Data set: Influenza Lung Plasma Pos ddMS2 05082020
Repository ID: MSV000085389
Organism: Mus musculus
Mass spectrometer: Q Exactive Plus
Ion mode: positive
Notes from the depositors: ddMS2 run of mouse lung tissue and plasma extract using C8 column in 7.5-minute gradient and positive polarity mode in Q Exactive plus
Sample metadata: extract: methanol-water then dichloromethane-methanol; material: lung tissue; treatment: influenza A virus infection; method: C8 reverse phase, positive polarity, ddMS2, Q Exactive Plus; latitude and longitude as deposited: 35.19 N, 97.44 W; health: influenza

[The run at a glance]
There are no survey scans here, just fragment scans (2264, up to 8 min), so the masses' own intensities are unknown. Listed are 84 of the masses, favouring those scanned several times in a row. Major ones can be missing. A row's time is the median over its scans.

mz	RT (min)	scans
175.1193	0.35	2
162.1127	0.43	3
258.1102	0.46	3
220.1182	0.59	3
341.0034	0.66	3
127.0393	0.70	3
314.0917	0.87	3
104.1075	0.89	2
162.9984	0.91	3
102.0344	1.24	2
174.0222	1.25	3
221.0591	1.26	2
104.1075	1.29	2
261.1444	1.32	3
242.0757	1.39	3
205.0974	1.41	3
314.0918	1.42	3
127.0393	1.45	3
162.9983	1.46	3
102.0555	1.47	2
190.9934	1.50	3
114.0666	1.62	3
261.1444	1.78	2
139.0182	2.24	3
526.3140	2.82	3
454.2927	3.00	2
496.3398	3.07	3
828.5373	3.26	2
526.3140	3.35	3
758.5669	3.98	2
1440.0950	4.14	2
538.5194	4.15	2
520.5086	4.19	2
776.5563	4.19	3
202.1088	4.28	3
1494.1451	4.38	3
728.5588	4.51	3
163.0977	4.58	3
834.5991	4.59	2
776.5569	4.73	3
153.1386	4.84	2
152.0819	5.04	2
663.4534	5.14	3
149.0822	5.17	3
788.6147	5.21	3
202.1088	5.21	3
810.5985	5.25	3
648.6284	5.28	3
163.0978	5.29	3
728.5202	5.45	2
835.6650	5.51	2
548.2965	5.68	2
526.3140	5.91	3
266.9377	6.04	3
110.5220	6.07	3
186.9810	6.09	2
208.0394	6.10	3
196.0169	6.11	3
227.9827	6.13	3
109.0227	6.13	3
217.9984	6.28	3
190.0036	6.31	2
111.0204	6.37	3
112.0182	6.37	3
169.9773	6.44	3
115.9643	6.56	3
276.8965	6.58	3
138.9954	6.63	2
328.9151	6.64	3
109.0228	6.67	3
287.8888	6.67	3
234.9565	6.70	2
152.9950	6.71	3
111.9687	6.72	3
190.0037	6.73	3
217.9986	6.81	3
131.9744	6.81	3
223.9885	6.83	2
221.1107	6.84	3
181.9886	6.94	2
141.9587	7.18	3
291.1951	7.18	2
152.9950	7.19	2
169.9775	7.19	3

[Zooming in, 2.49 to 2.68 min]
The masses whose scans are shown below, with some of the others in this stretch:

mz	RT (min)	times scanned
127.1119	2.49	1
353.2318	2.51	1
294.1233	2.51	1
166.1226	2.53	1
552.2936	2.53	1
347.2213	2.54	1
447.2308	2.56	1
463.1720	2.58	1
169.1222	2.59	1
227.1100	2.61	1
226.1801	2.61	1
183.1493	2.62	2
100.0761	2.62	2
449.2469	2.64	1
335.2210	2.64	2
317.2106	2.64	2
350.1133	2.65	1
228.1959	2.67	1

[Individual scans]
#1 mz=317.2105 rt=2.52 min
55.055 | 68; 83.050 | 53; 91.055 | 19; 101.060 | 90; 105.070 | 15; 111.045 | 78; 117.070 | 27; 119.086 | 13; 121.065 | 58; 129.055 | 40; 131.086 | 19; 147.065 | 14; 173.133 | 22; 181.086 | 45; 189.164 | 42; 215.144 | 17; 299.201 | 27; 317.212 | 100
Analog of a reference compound (CCC=CCC(O)C=CC1C(O)CC2OC(=CCCCC(=O)O)CC21); mass difference -34.0055, -H2O2. So [M+H]+ of C20H28O3. The scaffold is a hypothesis.
Peak formulas, by exact mass:
55.055: C4H7+
83.050: C5H7O+
91.055: C7H7+
101.060: C5H9O2+
105.070: C8H9+
111.045: C6H7O2+
117.070: C9H9+
119.086: C9H11+
121.065: C8H9O+
129.055: C6H9O3+
131.086: C10H11+
181.086: C10H13O3+
299.201: C20H27O2+ (H2O lost)
317.212: precursor

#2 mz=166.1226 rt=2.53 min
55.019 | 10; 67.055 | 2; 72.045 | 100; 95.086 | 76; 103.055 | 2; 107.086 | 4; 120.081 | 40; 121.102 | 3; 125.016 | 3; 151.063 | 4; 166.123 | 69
The ion is C10H16NO+. (p = 1.00).
Peak formulas, by exact mass:
55.019: C3H3O+
72.045: C3H6NO+ (C7H10 lost)
95.086: C7H11+ (C3H5NO lost)
107.086: C8H11+ (C2H5NO lost)
120.081: C8H10N+ (C2H6O lost)
166.123: precursor

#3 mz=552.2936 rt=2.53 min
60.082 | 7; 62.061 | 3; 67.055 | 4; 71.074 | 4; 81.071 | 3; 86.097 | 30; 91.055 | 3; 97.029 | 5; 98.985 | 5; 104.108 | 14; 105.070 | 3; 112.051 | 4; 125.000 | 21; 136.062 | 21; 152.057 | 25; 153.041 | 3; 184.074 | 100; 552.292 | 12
By mass alone: 104.108 C5H14NO+, 86.097 C5H12N+, 60.082 C3H10N+. No confident formula. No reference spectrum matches.

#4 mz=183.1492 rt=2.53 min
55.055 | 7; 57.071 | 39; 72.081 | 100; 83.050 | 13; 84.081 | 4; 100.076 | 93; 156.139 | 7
The ion is C10H19N2O+. (p = 1.00).
Peak formulas, by exact mass:
55.055: C4H7+
57.071: C4H9+
72.081: C4H10N+
83.050: C5H7O+
100.076: C5H10NO+ (C5H9N lost)
156.139: C9H18NO+ (HCN lost)

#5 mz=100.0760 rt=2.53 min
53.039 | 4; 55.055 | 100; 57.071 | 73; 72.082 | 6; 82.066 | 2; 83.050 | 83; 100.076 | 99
The ion is C5H10NO+. (p = 1.00).
Peak formulas, by exact mass:
55.055: C4H7+ (CH3NO lost)
57.071: C4H9+ (HNCO lost)
72.082: C4H10N+ (CO lost)
83.050: C5H7O+ (NH3 lost)
100.076: precursor

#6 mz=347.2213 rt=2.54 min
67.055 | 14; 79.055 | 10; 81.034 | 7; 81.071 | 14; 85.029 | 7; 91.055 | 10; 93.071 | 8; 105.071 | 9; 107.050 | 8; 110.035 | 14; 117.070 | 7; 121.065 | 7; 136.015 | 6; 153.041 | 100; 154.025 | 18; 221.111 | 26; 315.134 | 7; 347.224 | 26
Best ion formula, uncertain: C21H31O4+.

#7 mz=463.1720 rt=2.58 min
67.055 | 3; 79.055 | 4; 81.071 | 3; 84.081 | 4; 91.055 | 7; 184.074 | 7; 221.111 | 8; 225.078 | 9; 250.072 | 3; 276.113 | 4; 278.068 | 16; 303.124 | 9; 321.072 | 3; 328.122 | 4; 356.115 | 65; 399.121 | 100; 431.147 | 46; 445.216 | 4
By mass alone: 91.055 C7H7+. Candidate ion formulas, none certain: C22H27N2O9+ 0.22; C23H31N2O4S2+ 0.12. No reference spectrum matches.

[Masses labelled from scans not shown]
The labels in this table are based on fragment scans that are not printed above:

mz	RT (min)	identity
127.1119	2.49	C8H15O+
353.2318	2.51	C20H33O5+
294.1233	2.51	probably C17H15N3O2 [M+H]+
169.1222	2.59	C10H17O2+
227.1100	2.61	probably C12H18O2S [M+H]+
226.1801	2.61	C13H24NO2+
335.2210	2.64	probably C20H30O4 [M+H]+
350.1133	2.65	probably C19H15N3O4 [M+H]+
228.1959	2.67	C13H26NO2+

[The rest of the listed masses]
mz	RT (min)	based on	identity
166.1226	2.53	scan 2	C10H16NO+
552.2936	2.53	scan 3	no label
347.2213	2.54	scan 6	tentatively C21H31O4+
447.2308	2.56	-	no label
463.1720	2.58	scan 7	no label
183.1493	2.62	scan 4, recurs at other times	C10H19N2O+ (perhaps background, or a peak's tail)
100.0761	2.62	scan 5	C5H10NO+
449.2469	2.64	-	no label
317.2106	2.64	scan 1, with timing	probably [M+H-H2O]+ of the molecule that gives 335.2210 (C20H30O4)

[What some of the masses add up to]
- At 2.64 min, 2 masses probably come from one molecule, C20H30O4: 335.2210 [M+H]+ and 317.2106 [M+H-H2O]+.